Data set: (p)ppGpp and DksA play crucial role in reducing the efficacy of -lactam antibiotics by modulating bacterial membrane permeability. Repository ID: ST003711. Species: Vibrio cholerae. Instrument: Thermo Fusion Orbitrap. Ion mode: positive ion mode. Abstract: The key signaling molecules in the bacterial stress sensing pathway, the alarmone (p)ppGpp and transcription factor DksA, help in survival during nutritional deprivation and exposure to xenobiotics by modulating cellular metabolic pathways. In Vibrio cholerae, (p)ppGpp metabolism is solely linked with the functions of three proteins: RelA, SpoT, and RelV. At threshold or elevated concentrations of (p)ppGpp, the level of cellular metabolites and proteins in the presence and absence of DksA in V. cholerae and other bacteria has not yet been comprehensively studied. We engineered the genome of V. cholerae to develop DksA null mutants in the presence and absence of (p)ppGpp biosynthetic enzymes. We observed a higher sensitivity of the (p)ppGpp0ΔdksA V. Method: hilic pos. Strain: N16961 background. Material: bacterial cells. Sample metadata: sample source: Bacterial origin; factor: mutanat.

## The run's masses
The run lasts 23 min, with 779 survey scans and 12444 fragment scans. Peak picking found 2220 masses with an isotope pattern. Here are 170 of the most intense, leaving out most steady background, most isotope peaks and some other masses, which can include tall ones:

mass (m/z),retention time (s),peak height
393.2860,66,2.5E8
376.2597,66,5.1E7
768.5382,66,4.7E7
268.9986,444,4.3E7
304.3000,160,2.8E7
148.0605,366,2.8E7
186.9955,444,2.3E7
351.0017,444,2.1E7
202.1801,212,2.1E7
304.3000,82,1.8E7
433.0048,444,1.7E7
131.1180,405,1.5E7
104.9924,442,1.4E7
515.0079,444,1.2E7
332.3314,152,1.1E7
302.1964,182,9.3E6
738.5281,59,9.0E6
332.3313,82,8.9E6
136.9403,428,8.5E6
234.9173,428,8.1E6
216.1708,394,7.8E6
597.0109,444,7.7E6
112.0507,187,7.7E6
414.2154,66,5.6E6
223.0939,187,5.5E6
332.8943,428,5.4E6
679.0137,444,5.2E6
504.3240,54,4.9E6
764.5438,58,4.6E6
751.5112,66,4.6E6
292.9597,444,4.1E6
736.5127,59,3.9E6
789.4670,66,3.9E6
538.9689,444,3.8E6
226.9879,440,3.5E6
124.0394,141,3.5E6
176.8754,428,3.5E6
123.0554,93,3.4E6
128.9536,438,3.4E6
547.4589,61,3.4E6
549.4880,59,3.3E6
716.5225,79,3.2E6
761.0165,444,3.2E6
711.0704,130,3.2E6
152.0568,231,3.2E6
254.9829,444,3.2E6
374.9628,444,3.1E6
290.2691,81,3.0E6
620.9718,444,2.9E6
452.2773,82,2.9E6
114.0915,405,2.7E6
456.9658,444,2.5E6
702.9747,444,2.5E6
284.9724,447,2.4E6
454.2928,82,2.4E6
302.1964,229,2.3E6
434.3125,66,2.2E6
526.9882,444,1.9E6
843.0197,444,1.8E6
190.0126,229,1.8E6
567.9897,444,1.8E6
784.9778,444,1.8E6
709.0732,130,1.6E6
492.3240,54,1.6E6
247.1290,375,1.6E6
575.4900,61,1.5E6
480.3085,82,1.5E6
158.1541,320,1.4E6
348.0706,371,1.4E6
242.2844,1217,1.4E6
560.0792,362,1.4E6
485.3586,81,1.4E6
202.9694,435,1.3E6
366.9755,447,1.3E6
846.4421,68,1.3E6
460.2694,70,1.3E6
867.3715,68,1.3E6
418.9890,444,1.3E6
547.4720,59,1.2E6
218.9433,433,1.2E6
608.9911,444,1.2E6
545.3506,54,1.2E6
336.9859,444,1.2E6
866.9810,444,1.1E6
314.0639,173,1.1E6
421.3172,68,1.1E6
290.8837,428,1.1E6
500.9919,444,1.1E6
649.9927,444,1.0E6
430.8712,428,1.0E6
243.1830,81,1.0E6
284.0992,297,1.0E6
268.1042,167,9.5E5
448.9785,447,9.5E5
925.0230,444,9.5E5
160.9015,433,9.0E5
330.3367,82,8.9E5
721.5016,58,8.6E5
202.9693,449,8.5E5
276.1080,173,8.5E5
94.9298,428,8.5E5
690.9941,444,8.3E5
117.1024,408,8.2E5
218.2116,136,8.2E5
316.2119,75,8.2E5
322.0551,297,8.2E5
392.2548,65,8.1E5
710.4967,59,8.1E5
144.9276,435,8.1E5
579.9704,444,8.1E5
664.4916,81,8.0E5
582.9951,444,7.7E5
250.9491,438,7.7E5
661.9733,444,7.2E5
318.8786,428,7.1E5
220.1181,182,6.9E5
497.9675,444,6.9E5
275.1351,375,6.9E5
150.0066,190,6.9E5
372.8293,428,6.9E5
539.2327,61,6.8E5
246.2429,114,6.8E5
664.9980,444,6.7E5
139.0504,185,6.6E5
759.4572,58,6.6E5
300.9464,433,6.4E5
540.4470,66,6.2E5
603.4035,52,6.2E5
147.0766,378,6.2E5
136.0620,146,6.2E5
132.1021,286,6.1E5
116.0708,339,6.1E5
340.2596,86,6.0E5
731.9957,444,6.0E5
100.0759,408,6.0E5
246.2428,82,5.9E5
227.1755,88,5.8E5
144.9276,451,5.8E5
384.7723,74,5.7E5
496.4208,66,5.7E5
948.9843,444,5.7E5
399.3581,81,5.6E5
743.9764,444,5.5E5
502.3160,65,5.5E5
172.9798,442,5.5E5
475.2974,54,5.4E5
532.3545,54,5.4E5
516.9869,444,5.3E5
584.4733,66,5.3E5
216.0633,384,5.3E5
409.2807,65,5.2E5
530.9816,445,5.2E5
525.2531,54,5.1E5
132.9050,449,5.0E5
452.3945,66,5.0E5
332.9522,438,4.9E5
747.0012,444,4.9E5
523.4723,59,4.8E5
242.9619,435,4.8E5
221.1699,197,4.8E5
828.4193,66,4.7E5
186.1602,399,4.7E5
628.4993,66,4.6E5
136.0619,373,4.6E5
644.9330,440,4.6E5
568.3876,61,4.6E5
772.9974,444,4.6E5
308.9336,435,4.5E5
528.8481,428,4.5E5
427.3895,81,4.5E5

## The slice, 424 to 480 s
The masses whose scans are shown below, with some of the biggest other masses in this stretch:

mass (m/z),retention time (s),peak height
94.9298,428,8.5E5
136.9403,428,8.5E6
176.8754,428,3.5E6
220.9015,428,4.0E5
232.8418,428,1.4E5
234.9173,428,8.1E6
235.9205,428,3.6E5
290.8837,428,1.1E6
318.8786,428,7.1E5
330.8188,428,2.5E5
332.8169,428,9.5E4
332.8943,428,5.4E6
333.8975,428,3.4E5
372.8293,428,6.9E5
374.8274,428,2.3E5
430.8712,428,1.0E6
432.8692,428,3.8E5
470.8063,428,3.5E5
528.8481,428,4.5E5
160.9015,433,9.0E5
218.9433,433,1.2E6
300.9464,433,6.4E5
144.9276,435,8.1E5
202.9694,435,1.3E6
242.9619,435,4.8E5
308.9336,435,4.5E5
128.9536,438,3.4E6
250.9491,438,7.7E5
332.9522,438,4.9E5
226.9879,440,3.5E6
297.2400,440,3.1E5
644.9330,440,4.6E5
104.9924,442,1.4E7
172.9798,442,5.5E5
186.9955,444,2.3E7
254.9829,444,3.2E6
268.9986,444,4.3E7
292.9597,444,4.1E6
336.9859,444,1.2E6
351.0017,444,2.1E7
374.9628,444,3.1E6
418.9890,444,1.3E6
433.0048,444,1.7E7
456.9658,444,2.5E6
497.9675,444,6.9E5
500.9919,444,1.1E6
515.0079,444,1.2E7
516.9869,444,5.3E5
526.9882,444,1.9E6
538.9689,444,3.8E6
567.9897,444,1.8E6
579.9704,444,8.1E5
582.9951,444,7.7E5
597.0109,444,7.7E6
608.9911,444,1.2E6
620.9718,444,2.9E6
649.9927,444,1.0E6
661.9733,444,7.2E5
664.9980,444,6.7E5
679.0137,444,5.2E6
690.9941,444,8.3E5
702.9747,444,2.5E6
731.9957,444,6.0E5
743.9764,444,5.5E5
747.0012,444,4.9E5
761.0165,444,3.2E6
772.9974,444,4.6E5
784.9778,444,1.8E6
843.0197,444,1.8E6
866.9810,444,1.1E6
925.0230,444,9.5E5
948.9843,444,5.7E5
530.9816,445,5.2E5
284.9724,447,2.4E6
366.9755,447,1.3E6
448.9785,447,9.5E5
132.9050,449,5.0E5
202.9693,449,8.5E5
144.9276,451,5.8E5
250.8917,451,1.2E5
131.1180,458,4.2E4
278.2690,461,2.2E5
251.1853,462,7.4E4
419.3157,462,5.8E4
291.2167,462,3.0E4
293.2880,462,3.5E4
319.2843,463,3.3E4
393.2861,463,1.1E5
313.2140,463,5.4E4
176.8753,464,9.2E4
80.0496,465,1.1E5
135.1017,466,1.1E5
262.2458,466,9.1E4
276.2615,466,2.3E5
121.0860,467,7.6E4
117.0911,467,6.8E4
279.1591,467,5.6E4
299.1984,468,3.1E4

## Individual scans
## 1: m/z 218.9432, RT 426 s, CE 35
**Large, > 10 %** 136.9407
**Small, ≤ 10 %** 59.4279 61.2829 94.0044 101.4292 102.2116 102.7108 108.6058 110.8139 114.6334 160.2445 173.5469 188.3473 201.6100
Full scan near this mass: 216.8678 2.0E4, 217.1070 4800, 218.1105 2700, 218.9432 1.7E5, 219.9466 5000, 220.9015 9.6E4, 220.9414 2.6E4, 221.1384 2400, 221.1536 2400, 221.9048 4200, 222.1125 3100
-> Probably not a sample metabolite as such: salt cluster ion, C2H6O6PNaK+. A better scan would help confirm this. (p = 0.95)

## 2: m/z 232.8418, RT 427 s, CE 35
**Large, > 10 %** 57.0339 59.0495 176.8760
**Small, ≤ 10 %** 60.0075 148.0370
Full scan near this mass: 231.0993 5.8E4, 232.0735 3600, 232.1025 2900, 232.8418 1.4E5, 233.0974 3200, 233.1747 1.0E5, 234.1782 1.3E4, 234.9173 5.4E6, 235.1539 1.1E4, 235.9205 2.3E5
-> Not annotated.

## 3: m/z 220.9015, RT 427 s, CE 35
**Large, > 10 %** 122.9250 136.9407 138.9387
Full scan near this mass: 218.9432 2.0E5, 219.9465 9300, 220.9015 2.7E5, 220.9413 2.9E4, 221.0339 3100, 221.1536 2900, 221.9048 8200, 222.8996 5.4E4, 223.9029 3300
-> Probably not a sample metabolite as such: salt cluster ion, CH4O6PK2+. (p = 0.95)

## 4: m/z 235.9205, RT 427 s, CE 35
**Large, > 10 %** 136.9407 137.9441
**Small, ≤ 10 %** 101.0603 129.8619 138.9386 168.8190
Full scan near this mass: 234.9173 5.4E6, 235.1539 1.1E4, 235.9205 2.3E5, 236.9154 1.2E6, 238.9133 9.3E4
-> Reads as inorganic or metal-containing ion. (p = 0.80)

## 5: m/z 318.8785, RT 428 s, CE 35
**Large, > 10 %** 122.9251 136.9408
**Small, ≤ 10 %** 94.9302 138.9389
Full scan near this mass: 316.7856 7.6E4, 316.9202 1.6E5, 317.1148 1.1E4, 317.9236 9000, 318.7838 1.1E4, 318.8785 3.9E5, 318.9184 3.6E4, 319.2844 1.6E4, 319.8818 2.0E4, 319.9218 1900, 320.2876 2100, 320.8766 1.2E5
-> Reads as inorganic or metal-containing ion. (p = 0.80)

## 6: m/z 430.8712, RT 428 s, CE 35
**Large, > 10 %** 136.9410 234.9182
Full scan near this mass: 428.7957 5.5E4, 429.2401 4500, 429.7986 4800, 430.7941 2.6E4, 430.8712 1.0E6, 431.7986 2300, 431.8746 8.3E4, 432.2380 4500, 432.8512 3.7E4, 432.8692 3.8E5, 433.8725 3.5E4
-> Reads as inorganic or metal-containing ion. A better scan would help confirm this. (p = 0.78)

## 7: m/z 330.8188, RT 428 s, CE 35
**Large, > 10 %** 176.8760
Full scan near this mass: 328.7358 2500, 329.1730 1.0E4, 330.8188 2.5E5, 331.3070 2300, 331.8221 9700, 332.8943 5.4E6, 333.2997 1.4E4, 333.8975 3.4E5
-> Reads as inorganic or metal-containing ion. A better scan would help confirm this. (p = 0.78)

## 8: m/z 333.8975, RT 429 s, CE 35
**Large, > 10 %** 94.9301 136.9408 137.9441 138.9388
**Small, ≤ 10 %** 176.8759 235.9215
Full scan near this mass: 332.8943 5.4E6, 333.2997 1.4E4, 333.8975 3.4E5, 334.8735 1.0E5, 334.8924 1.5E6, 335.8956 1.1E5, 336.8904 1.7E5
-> Reads as inorganic or metal-containing ion. (p = 0.80)

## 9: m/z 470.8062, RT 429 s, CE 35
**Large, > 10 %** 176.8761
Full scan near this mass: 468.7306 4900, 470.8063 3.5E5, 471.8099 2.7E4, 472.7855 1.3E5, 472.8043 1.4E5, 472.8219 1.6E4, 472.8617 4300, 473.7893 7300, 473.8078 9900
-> Reads as inorganic or metal-containing ion. A better scan would help confirm this. (p = 0.78)

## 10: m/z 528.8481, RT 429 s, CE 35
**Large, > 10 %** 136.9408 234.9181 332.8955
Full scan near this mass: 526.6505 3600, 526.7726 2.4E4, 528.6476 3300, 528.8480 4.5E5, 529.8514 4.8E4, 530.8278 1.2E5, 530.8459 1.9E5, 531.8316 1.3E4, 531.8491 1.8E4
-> Reads as inorganic or metal-containing ion. (p = 0.80)

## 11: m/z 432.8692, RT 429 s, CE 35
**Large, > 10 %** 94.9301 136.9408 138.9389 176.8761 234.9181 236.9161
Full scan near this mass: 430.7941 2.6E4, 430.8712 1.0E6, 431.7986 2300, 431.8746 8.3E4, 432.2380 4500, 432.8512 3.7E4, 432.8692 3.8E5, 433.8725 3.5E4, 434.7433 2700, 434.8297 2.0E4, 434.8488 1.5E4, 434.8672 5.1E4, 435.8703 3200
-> Reads as inorganic or metal-containing ion. (p = 0.80)

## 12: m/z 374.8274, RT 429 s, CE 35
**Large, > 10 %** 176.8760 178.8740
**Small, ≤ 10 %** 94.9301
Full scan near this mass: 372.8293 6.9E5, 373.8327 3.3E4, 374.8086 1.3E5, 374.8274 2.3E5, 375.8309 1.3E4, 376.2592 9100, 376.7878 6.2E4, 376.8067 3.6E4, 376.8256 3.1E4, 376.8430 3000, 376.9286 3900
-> Reads as inorganic or metal-containing ion. A better scan would help confirm this. (p = 0.78)

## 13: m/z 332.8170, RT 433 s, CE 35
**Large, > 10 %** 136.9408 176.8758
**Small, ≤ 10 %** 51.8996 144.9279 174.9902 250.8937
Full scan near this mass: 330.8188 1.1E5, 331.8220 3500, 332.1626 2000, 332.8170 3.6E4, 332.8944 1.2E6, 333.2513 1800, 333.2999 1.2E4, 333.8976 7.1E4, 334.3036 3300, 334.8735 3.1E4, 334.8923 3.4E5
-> Reads as inorganic or metal-containing ion. (p = 0.65) The spectrum may be mixed.

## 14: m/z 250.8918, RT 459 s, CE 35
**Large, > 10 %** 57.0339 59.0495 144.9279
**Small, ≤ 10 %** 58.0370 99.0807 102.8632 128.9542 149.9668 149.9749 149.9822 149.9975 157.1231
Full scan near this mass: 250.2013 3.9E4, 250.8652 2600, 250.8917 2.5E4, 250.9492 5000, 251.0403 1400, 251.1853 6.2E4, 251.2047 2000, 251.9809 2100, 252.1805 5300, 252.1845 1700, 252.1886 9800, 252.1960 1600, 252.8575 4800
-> No annotation. The spectrum may be mixed.

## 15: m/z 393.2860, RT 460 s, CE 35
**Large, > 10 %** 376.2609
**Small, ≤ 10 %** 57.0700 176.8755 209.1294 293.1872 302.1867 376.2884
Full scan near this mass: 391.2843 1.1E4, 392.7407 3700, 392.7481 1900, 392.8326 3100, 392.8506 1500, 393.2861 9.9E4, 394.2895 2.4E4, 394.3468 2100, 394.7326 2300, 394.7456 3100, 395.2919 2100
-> [M+NH4]+ of C21H33N3O3; best candidate, uncertain: CC(C)(C)C(=O)Nc1cc(NC(=O)C(C)(C)C)cc(NC(=O)C(C)(C)C)c1. (p = 0.55). Class: Benzene and substituted derivatives. A better scan would help confirm this.
Chance of each structure for C21H33N3O3 [M+NH4]+:
CC(C)(C)C(=O)Nc1cc(NC(=O)C(C)(C)C)cc(NC(=O)C(C)(C)C)c1, p=0.55
other, p=0.45
Peak formulas, by exact mass:
57.0700 = C4H9+
209.1294 = C11H17N2O2+
376.2609 = C21H34N3O3+ (NH3 lost)

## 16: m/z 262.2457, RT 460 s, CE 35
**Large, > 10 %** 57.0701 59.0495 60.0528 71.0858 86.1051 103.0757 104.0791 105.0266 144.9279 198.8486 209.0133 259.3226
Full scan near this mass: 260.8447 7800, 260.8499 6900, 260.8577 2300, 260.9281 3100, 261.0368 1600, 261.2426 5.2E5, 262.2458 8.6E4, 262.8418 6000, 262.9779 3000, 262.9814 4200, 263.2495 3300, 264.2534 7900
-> Likely formula C15H32O3 ([M+H]+, ion C15H33O3+). (p = 0.90) Class: Organooxygen compounds. What was isolated is the M+1 isotope of that ion.

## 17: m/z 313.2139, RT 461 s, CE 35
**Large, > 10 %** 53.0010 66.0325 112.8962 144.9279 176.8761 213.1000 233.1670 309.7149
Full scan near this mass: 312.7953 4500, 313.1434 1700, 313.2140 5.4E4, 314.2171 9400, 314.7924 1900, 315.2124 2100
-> Composition C16H34KO3+; not identified further. This ion alone may not settle the call. Some main peaks are unassigned, so the spectrum may be mixed.

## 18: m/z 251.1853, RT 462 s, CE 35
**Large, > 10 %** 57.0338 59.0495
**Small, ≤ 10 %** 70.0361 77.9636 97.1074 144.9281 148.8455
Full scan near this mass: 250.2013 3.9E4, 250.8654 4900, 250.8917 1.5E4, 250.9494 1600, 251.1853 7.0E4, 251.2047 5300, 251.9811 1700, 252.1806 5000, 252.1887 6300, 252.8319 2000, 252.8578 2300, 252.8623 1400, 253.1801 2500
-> [M+H]+ of C12H26O5; best candidate, uncertain: Tetrapropylene glycol, CC(O)COC(C)COC(C)COC(C)CO. (p = 0.65).
Chance of each structure for C12H26O5 [M+H]+:
Tetrapropylene glycol, CC(O)COC(C)COC(C)COC(C)CO, p=0.65
CC(O)COC(C)COCC(C)OCC(C)O, p=0.05
other, p=0.30
Peak formulas, by exact mass:
57.0338 = C3H5O+
59.0495 = C3H7O+

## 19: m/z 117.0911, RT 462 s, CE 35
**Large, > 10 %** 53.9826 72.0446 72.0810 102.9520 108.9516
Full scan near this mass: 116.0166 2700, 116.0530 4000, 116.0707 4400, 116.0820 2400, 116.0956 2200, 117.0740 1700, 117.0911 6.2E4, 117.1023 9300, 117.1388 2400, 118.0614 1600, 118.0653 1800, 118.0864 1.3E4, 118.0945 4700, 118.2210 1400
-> Composition C6H13O2+; not identified further. A better scan would help confirm this. Some main peaks are unassigned, so the spectrum may be mixed.

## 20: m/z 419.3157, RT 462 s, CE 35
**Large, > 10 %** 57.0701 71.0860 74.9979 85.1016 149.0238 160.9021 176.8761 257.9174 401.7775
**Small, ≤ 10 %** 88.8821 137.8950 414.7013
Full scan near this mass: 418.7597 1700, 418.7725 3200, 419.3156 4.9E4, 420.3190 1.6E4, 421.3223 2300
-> Likely formula C26H42O4 ([M+H]+, ion C26H43O4+). (p = 0.93). Class: Benzene and substituted derivatives. A better scan would help confirm this.
Peak formulas, by exact mass:
57.0701 = C4H9+
71.0860 = C5H11+
85.1016 = C6H13+
149.0238 = C8H5O3+

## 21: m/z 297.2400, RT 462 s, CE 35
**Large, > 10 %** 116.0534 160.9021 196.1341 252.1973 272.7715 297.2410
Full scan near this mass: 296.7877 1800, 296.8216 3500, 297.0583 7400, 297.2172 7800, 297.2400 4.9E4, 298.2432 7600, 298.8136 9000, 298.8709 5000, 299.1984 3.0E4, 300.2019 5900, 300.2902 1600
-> Composition C16H34NaO3+; not identified further. This ion alone may not settle the call. Some main peaks are unassigned, so the spectrum may be mixed.

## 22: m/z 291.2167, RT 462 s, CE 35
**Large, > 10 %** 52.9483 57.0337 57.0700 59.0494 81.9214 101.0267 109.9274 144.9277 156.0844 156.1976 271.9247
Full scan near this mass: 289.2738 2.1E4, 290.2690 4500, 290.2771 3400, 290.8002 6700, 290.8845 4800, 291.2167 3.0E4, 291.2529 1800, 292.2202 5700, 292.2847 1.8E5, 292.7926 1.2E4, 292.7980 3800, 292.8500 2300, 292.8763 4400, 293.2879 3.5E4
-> Best ion formula, uncertain: C15H31O5+. Some main peaks are unassigned, so the spectrum may be mixed.

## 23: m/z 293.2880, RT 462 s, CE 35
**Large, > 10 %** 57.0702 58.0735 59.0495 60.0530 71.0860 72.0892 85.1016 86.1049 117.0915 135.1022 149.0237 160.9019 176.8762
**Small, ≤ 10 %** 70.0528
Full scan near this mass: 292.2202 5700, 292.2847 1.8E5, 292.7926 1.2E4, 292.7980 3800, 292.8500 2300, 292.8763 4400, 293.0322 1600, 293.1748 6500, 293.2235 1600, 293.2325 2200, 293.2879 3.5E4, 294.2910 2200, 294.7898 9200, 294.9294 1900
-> Likely formula C16H34O3 ([M+NH4]+, ion C16H38NO3+). What was isolated is the M+1 isotope of that ion. (p = 0.89) The spectrum may be mixed.

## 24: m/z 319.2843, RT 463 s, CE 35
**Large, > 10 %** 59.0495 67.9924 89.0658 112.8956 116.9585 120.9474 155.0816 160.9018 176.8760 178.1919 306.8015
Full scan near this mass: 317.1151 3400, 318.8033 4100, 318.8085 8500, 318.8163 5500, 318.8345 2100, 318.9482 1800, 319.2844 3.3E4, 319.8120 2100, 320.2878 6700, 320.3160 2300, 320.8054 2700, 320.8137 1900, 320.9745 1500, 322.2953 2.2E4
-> Best ion formula, uncertain: C18H39O4+. This ion alone may not settle the call. Some main peaks are unassigned, so the spectrum may be mixed.

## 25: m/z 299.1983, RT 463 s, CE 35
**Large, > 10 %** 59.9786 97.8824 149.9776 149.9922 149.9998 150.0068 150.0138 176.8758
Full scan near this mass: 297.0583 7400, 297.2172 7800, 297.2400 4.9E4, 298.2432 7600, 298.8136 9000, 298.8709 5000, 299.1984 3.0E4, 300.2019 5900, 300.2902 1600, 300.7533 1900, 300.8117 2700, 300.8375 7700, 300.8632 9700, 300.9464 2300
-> Composition C15H32KO3+; not identified further. This ion alone may not settle the call. Some main peaks are unassigned, so the spectrum may be mixed.

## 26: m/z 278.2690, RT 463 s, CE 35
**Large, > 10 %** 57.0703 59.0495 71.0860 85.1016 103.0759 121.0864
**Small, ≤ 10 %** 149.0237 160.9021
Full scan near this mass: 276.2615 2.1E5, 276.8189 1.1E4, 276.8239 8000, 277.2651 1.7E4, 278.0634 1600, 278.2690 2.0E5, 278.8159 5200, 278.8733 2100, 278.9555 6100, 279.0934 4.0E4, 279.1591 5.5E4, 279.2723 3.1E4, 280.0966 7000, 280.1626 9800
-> [M+NH4]+ of C15H32O3; a weak lead is 1-[2-(2-methoxyethoxy)ethoxy]decane, CCCCCCCCCCOCCOCCOC or something close to it. (p = 0.52). Class: Organooxygen compounds.
Peak formulas, by exact mass:
57.0703 = C4H9+
59.0495 = C3H7O+
71.0860 = C5H11+
85.1016 = C6H13+
103.0759 = C5H11O2+
121.0864 = C5H13O3+

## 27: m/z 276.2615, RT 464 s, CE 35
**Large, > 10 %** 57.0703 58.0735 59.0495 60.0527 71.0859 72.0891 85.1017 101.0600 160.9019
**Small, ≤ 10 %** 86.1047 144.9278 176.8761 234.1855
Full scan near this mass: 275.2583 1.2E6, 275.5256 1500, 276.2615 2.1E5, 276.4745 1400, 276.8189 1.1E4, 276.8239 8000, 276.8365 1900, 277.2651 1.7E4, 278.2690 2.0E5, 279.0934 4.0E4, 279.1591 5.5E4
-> Likely formula C16H34O3 ([M+H]+, ion C16H35O3+). What was isolated is the M+1 isotope of that ion. (p = 0.92)

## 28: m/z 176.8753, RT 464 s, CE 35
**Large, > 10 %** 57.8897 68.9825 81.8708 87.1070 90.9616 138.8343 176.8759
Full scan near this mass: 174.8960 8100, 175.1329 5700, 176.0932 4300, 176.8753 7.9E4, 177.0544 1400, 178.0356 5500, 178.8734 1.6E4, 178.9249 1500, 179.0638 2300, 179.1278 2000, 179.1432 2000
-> Reads as inorganic or metal-containing ion. (p = 0.65)

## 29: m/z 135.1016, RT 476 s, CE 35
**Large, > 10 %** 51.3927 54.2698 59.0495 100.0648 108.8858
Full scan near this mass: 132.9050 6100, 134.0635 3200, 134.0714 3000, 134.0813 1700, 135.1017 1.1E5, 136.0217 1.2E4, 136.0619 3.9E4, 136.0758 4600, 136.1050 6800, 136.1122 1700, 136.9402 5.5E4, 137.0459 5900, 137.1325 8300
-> Likely formula C6H14O3 ([M+H]+, ion C6H15O3+). Some main peaks are unassigned, so the spectrum may be mixed.

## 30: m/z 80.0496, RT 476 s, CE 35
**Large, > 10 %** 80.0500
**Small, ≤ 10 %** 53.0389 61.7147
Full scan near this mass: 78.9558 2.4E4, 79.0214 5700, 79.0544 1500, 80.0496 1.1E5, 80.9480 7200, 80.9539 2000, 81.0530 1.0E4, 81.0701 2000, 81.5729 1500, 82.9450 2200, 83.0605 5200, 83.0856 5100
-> Composition C5H6N+; not identified further. A better scan would help confirm this. (p = 0.97).
Peak formulas, by exact mass:
53.0389 = C4H5+ (HCN lost)
80.0500 = C5H6N+ (precursor)

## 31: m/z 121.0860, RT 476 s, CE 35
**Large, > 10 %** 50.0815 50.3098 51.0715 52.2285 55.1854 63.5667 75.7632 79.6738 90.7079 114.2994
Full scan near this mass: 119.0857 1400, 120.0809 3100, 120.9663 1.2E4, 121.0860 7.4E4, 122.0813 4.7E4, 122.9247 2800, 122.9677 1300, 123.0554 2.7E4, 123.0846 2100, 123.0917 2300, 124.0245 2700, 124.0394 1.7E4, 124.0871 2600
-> Best ion formula, uncertain: C5H13O3+. A better scan would help confirm this. Some main peaks are unassigned, so the spectrum may be mixed.

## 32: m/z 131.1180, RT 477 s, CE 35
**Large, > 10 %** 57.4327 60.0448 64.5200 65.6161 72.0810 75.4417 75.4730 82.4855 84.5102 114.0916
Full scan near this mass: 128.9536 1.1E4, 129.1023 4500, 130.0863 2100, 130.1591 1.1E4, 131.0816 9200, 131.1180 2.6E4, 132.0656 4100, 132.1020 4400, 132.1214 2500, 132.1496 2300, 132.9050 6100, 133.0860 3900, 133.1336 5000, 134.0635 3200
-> Likely formula C6H14N2O ([M+H]+, ion C6H15N2O+). (p = 0.99).
Peak formulas, by exact mass:
60.0448 = C2H6NO+ (C4H9N lost)
72.0810 = C4H10N+ (C2H5NO lost)
114.0916 = C6H12NO+ (NH3 lost)

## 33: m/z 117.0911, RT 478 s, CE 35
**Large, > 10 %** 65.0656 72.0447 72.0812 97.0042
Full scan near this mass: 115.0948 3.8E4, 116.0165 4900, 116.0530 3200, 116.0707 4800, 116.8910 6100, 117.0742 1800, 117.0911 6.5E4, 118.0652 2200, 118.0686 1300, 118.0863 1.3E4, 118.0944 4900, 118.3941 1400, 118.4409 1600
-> Best ion formula, uncertain: C6H13O2+. Some main peaks are unassigned, so the spectrum may be mixed.

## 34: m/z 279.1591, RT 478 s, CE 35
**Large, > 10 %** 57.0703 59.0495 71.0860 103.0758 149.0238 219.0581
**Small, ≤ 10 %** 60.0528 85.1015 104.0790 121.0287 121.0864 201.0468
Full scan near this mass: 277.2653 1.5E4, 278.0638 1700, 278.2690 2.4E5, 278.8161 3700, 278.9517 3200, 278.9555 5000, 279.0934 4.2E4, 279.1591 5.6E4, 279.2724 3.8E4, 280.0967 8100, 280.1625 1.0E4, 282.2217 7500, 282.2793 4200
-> Likely formula C16H22O4 ([M+H]+, ion C16H23O4+). (p = 1.00) Class: Benzene and substituted derivatives. The spectrum may be mixed.
Peak formulas, by exact mass:
57.0703 = C4H9+
59.0495 = C3H7O+
71.0860 = C5H11+
85.1015 = C6H13+
103.0758 = C5H11O2+
121.0864 = C5H13O3+
149.0238 = C8H5O3+

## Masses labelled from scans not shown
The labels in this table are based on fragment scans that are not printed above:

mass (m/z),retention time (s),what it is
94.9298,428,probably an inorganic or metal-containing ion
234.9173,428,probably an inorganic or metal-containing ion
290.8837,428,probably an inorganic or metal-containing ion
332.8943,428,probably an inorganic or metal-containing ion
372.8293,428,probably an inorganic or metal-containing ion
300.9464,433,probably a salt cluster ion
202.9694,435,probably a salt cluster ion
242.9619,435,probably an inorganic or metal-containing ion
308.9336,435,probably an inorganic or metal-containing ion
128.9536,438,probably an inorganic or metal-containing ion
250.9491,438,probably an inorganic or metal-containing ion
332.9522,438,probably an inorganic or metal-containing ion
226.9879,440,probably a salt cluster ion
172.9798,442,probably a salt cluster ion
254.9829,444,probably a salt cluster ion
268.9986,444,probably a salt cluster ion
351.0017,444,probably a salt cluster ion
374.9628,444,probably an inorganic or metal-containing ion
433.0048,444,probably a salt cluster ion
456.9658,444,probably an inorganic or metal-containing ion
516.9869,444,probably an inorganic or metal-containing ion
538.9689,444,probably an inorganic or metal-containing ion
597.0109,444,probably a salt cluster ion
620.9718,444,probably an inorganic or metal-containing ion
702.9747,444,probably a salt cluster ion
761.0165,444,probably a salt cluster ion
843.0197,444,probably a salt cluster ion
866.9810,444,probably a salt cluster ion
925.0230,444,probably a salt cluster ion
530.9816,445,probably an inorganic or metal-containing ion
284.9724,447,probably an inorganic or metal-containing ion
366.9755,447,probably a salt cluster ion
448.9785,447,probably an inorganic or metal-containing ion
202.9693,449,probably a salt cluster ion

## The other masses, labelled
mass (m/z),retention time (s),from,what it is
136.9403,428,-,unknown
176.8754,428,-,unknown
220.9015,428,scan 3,probably a salt cluster ion
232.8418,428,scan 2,unknown
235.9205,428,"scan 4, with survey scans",probably an isotope peak of 234.9173
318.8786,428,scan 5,probably an inorganic or metal-containing ion
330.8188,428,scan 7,probably an inorganic or metal-containing ion
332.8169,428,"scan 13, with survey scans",probably an isotope peak of 330.8188
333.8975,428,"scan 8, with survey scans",probably an isotope peak of 332.8943
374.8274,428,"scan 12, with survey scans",probably an isotope peak of 372.8293
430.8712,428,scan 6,probably an inorganic or metal-containing ion
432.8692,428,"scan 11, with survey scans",probably an isotope peak of 430.8712
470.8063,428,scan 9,probably an inorganic or metal-containing ion
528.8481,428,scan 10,probably an inorganic or metal-containing ion
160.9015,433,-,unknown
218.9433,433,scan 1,probably a salt cluster ion
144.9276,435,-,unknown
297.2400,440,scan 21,probably C16H34NaO3+ (the spectrum may be mixed)
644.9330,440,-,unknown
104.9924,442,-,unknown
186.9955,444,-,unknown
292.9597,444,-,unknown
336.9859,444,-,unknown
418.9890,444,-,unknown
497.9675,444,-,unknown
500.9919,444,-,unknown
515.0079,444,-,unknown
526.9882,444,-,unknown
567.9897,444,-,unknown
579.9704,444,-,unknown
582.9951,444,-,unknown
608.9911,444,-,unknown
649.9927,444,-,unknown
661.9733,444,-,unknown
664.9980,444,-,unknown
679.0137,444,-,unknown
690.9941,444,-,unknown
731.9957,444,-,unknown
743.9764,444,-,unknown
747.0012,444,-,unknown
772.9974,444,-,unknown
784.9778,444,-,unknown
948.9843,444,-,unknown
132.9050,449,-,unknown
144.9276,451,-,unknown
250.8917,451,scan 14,unknown
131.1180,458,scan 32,probably C6H14N2O [M+H]+
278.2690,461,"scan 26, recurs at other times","tentatively 1-[2-(2-methoxyethoxy)ethoxy]decane or an isomer, C15H32O3 [M+NH4]+, usually a lab contaminant (perhaps background, or a peak's tail)"
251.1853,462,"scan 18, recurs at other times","tentatively Tetrapropylene glycol, C12H26O5 [M+H]+, usually a lab contaminant (perhaps background, or a peak's tail)"
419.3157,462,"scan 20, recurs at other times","probably C26H42O4 [M+H]+ (perhaps background, or a peak's tail)"
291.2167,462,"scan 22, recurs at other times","tentatively C15H31O5+ (the spectrum may be mixed) (perhaps background, or a peak's tail)"
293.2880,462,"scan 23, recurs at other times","perhaps an isotope peak of C16H38NO3+ (perhaps background, or a peak's tail)"
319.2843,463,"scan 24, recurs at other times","tentatively C18H39O4+ (the spectrum may be mixed) (perhaps background, or a peak's tail)"
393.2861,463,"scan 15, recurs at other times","tentatively CC(C)(C)C(=O)Nc1cc(NC(=O)C(C)(C)C)cc(NC(=O)C(C)(C)C)c1, C21H33N3O3 [M+NH4]+, usually a lab contaminant (perhaps background, or a peak's tail)"
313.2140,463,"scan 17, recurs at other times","probably C16H34KO3+ (the spectrum may be mixed) (perhaps background, or a peak's tail)"
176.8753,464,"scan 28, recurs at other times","probably an inorganic or metal-containing ion (perhaps background, or a peak's tail)"
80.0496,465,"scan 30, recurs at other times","probably C5H6N+ (perhaps background, or a peak's tail)"
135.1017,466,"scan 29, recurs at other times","probably C6H14O3 [M+H]+ (the spectrum may be mixed) (perhaps background, or a peak's tail)"
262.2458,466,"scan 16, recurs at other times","perhaps an isotope peak of C15H33O3+ (perhaps background, or a peak's tail)"
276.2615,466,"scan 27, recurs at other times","perhaps an isotope peak of C16H35O3+ (perhaps background, or a peak's tail)"
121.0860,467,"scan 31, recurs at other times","tentatively C5H13O3+ (the spectrum may be mixed) (perhaps background, or a peak's tail)"
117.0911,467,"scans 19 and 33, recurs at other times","probably C6H13O2+ (the spectrum may be mixed) (perhaps background, or a peak's tail)"
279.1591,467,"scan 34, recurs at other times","probably C16H22O4 [M+H]+ (the spectrum may be mixed) (perhaps background, or a peak's tail)"
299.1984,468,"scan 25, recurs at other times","probably C15H32KO3+ (the spectrum may be mixed) (perhaps background, or a peak's tail)"